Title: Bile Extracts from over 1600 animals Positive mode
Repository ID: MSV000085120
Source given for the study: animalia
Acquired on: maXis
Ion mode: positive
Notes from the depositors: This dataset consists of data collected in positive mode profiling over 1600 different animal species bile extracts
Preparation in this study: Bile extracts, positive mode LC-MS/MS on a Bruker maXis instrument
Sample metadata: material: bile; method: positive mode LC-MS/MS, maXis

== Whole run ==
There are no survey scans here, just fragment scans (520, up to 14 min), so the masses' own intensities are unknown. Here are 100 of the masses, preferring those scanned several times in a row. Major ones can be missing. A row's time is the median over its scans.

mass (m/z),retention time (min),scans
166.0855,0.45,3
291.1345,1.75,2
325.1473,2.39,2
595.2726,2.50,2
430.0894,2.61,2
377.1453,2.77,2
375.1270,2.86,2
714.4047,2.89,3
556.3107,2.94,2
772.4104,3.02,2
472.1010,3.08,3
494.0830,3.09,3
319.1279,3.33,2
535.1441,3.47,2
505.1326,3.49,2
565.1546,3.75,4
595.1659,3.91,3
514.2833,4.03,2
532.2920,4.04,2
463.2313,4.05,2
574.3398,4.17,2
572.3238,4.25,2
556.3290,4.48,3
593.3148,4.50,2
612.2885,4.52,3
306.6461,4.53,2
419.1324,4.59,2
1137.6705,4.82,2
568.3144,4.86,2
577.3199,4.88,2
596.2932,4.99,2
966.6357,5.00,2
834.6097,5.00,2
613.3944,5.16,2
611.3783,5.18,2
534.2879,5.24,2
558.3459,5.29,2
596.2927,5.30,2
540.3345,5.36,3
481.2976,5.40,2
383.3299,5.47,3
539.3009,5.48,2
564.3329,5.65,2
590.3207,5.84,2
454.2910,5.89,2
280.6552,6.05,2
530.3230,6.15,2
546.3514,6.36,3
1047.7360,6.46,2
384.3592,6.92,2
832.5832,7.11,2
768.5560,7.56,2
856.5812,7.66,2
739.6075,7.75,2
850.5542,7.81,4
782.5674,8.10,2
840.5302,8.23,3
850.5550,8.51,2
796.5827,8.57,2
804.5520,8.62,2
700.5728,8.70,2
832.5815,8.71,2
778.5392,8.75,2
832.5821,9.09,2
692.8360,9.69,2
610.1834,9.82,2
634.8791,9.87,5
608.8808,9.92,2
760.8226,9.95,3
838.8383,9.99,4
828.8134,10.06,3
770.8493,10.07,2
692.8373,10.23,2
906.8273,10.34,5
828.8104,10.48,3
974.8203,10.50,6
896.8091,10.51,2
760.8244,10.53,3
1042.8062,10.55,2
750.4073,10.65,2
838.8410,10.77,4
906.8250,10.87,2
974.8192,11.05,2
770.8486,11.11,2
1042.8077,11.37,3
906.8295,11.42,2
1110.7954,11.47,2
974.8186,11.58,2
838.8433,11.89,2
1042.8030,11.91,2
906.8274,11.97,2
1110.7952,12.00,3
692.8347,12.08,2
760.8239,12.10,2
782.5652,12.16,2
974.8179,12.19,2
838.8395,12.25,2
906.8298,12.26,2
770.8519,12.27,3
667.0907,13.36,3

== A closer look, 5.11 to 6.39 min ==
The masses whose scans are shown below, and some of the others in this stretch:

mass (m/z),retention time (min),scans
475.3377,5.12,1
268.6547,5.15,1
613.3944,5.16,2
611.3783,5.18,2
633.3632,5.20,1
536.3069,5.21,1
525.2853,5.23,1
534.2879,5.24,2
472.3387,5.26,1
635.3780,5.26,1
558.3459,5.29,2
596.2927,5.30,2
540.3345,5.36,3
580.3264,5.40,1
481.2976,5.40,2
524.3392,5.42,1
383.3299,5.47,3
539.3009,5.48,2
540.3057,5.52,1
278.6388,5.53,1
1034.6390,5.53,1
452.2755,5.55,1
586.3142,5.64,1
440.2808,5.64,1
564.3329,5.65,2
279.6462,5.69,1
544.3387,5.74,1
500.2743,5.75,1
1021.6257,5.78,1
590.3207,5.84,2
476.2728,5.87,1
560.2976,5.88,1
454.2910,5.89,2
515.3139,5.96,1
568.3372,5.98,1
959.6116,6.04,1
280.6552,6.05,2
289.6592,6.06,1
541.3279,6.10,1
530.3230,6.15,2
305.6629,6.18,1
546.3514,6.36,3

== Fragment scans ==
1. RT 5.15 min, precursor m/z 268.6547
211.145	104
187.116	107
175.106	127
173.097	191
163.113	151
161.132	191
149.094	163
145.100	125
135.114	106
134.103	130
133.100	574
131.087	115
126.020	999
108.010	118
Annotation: Not annotated.

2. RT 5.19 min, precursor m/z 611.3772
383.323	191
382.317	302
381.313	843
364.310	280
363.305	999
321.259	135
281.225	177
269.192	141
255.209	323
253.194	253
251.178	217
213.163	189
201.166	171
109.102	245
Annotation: Tentative composition C33H55O10+. (p = 0.77). Class: Steroids and steroid derivatives.
Peak formulas, by exact mass: 109.102 C8H13+; 213.163 C16H21+; 251.178 C19H23+; 253.194 C19H25+; 255.209 C19H27+; 281.225 C21H29+; 381.313 C27H41O+

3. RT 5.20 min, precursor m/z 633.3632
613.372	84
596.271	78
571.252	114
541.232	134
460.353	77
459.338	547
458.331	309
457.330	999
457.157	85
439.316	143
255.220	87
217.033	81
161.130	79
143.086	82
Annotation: Neutral losses: C6H8O6 to 457.330. Fragments with one fitting formula: 143.086 C11H11+.

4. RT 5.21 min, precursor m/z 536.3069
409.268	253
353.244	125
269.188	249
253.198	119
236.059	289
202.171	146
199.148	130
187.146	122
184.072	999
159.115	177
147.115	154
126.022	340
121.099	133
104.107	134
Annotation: Fragments with one fitting formula: 104.107 C5H14NO+.

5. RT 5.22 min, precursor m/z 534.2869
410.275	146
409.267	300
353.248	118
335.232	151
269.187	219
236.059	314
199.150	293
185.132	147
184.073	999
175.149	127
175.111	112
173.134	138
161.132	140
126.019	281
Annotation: Fragments with one fitting formula: 161.132 C12H17+, 126.019 C5H4NO3+.

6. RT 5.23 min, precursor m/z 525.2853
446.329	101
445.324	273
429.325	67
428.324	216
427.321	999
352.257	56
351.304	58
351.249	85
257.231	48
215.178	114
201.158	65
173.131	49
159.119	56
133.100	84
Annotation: Tentative composition C26H46NaO7S+. This scan alone may not settle the call.

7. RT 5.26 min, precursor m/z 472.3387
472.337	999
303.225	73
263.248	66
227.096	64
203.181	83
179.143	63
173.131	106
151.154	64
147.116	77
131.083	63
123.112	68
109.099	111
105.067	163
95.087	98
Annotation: Fragments with one fitting formula: 147.116 C11H15+.

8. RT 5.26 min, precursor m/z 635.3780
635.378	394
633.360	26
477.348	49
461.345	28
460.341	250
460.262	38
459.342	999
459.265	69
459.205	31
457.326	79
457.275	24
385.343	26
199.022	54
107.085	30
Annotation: Likely formula C33H56O10 ([M+Na]+, ion C33H56NaO10+). (p = 0.90). Class: Steroids and steroid derivatives.
Peak formulas, by exact mass: 199.022 C8H7O6+; 457.326 C27H46NaO4+ loss of C6H10O6; 459.342 C27H48NaO4+ loss of C6H8O6; 635.378 C33H56NaO10+ (precursor)
Possible structures for C33H56O10 [M+Na]+ (probability): cholestane-3,7,12,25-tetrol-3-glucuronide, CC(CCCC(C)(C)O)C1CCC2C3C(O)CC4CC(OC5OC(C(=O)O)C(O)C(O)C5O)CCC4(C)C3CC(O)C12C 0.17; CC(C)CC(CC(C)C1CCC2C3C(O)CC4CC(O)CCC4(C)C3CC(O)C12C)OC1OC(C(=O)O)C(O)C(O)C1O 0.03; none of these 0.80

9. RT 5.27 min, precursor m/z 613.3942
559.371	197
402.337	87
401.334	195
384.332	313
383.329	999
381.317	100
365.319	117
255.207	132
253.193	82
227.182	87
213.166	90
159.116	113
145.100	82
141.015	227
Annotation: Ion formula C33H57O10+; adduct and structure open. This scan alone may not settle the call.

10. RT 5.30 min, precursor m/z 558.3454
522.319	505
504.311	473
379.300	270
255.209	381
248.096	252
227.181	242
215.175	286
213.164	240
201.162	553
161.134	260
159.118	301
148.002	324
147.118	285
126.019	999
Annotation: Likely formula C29H51NO7S ([M+H]+, ion C29H52NO7S+). (p = 0.97). Class: Steroids and steroid derivatives.
Peak formulas, by exact mass: 201.162 C15H21+; 213.164 C16H21+; 227.181 C14H27S+; 255.209 C19H27+; 504.311 C29H46NO4S+ loss of 3 H2O
Possible structures for C29H51NO7S [M+H]+ (probability): CC(CCC(O)C(C)C(=O)NCCS(=O)(=O)O)C1CCC2C3C(O)CC4CC(O)CCC4(C)C3CCC12C (in silico) 0.17; none of these 0.83

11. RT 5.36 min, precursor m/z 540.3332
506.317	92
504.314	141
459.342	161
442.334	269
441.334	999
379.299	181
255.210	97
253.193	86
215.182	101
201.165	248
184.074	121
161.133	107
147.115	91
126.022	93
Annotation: Tentative composition C29H50NO6S+. (p = 0.87). Class: Steroids and steroid derivatives. This scan alone may not settle the call.
Peak formulas, by exact mass: 126.022 C2H8NO3S+; 161.133 C12H17+; 215.182 C13H27S+; 253.193 C19H25+; 255.210 C19H27+; 379.299 C27H39O+; 441.334 C29H45O3+; 459.342 C29H47O4+ loss of H3NO2S; 504.314 C29H46NO4S+ loss of 2 H2O
Possible structures for C29H51NO7S [M+H-H2O]+ (probability): CC(CCCC(C)C1CCC2C3C(O)CC4CC(O)CCC4(C)C3CC(O)C12C)C(=O)NCCS(=O)(=O)O 0.24; none of these 0.76

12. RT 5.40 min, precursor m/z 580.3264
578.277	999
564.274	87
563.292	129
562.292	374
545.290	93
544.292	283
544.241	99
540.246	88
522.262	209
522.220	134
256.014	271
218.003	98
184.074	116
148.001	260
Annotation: Tentative composition C29H51NNaO7S+. This scan alone may not settle the call.

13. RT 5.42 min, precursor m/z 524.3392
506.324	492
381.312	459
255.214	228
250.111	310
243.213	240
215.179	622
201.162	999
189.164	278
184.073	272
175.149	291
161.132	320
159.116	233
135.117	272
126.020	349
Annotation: Tentatively 3alpha,7alpha-dihydroxy-5beta-cholestan-26-oyl taurine, CC(CCCC(C)C1CCC2C3C(O)CC4CC(O)CCC4(C)C3CCC12C)C(=O)NCCS(=O)(=O)O or a related isomer (C29H51NO6S, [M+H-H2O]+). (p = 0.51). Class: Steroids and steroid derivatives.
Peak formulas, by exact mass: 135.117 C10H15+; 159.116 C12H15+; 161.132 C12H17+; 189.164 C14H21+; 201.162 C15H21+; 215.179 C16H23+; 243.213 C15H31S+; 250.111 C10H20NO4S+; 255.214 C16H31S+; 381.312 C27H41O+
Possible structures for C29H51NO6S [M+H-H2O]+ (probability): 3alpha,7alpha-dihydroxy-5beta-cholestan-26-oyl taurine, CC(CCCC(C)C1CCC2C3C(O)CC4CC(O)CCC4(C)C3CCC12C)C(=O)NCCS(=O)(=O)O 0.41; none of these 0.59

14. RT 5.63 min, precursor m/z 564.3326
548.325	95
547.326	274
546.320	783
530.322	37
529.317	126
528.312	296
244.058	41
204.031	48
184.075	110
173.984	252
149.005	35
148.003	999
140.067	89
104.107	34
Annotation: Level 3: related to the [M+Na]+ ion of (((3a,23R)-3,23-dihydroxy-24-oxocholan-24-yl)amino)ethanesulfonic acid, CC(CC(O)C(=O)NCCS(=O)(=O)O)C1CCC2C3CCC4CC(O)CCC4(C)C3CCC12C, with +C3H6 (+42.0470 Da). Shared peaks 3, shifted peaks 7. Formula C29H51NO6S, [M+Na]+. The formula is firmer than the structure.
Peak formulas, by exact mass: 546.320 C29H49NNaO5S+ loss of H2O

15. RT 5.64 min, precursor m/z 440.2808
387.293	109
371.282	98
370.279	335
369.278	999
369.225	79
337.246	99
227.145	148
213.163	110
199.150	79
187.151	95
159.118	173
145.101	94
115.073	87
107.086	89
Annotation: Tentative composition C24H42NO4S+. Some main peaks are unassigned, so the spectrum may be mixed.

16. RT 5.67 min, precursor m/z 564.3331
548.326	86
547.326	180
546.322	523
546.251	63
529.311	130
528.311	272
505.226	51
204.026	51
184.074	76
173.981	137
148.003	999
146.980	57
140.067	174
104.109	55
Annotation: Likely formula C29H51NO6S ([M+Na]+, ion C29H51NNaO6S+). (p = 0.93). Class: Steroids and steroid derivatives.
Peak formulas, by exact mass: 140.067 C5H11NNaO2+; 173.981 C3H5NNaO4S+; 204.026 C8H7NNaO4+; 546.322 C29H49NNaO5S+ loss of H2O

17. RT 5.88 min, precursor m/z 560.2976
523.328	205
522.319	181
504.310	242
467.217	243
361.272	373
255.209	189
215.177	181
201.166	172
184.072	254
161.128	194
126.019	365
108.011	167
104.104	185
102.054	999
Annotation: Fragments with one fitting formula: 102.054 C4H8NO2+.

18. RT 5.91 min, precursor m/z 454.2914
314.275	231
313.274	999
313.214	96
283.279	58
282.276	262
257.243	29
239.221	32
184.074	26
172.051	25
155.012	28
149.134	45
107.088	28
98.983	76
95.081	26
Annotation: [M+H]+ of LPE 16:0, C21H44NO7P (rule-based lipid annotation).
Peak formulas, by exact mass: 98.983 H4O4P+; 313.214 C14H34O5P+ loss of C7H11NO2; 313.274 C19H37O3+ loss of C2H8NO4P

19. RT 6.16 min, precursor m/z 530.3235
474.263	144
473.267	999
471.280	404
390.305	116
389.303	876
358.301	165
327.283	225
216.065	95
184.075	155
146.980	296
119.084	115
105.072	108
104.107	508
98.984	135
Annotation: Ion formula C27H49NO7P+; adduct and structure open. (p = 1.00). Class: Glycerophospholipids.
Peak formulas, by exact mass: 98.984 H4O4P+; 104.107 C5H14NO+; 184.075 C12H10NO+; 216.065 C12H10NO3+; 389.303 C25H41O3+ loss of C2H8NO4P; 473.267 C24H42O7P+ loss of C3H7N

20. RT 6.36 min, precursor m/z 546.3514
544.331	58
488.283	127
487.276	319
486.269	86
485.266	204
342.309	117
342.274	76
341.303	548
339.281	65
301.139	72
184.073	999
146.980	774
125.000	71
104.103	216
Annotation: Ion formula C26H54NNaO7P+; adduct and structure open. (p = 1.00). Class: Glycerophospholipids.
Peak formulas, by exact mass: 301.139 C11H26O7P+; 341.303 C21H41O3+; 487.276 C23H45NaO7P+ loss of C3H9N

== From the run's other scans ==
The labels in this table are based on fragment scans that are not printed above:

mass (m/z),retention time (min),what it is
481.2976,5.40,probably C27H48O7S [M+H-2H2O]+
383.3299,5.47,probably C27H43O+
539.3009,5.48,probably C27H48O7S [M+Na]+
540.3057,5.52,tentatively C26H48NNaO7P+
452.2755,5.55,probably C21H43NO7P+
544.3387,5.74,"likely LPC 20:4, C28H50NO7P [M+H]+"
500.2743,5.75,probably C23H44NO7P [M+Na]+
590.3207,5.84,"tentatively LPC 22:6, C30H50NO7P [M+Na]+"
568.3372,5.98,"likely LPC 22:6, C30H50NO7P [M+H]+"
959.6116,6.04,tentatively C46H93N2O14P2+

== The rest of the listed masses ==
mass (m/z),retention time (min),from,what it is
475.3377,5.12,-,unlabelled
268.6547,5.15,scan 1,unlabelled
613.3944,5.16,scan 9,probably C33H57O10+
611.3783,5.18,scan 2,tentatively C33H55O10+
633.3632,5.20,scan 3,unlabelled
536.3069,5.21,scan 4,unlabelled
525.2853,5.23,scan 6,tentatively C26H46NaO7S+
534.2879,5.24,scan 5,unlabelled
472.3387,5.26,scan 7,unlabelled
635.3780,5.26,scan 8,probably C33H56O10 [M+Na]+
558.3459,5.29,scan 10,probably C29H51NO7S [M+H]+
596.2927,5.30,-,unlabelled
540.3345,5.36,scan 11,tentatively C29H50NO6S+
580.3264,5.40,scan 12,tentatively C29H51NNaO7S+
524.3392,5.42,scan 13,"tentatively 3alpha,7alpha-dihydroxy-5beta-cholestan-26-oyl taurine or an isomer, C29H51NO6S [M+H-H2O]+"
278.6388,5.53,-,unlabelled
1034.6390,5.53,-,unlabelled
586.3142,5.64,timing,probably [M+2Na-H]+ of the molecule that gives 564.3329 (C29H51NO6S)
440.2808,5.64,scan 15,tentatively C24H42NO4S+ (the spectrum may be mixed)
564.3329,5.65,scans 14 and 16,probably C29H51NO6S [M+Na]+
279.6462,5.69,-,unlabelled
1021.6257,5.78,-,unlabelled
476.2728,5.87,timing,probably [M+Na]+ of the molecule that gives 454.2910 (LPE 16:0)
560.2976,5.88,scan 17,unlabelled
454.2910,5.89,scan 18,"LPE 16:0, C21H44NO7P [M+H]+"
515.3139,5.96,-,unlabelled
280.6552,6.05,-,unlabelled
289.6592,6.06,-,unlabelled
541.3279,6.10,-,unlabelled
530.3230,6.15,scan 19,C27H49NO7P+
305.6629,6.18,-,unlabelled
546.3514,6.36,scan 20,C26H54NNaO7P+

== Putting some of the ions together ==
- At 5.65 min, 2 masses probably come from one molecule, C29H51NO6S: 564.3329 [M+Na]+ and 586.3142 [M+2Na-H]+.
- At 5.89 min, 2 masses probably come from one molecule, LPE 16:0 (C21H44NO7P): 454.2910 [M+H]+ and 476.2728 [M+Na]+.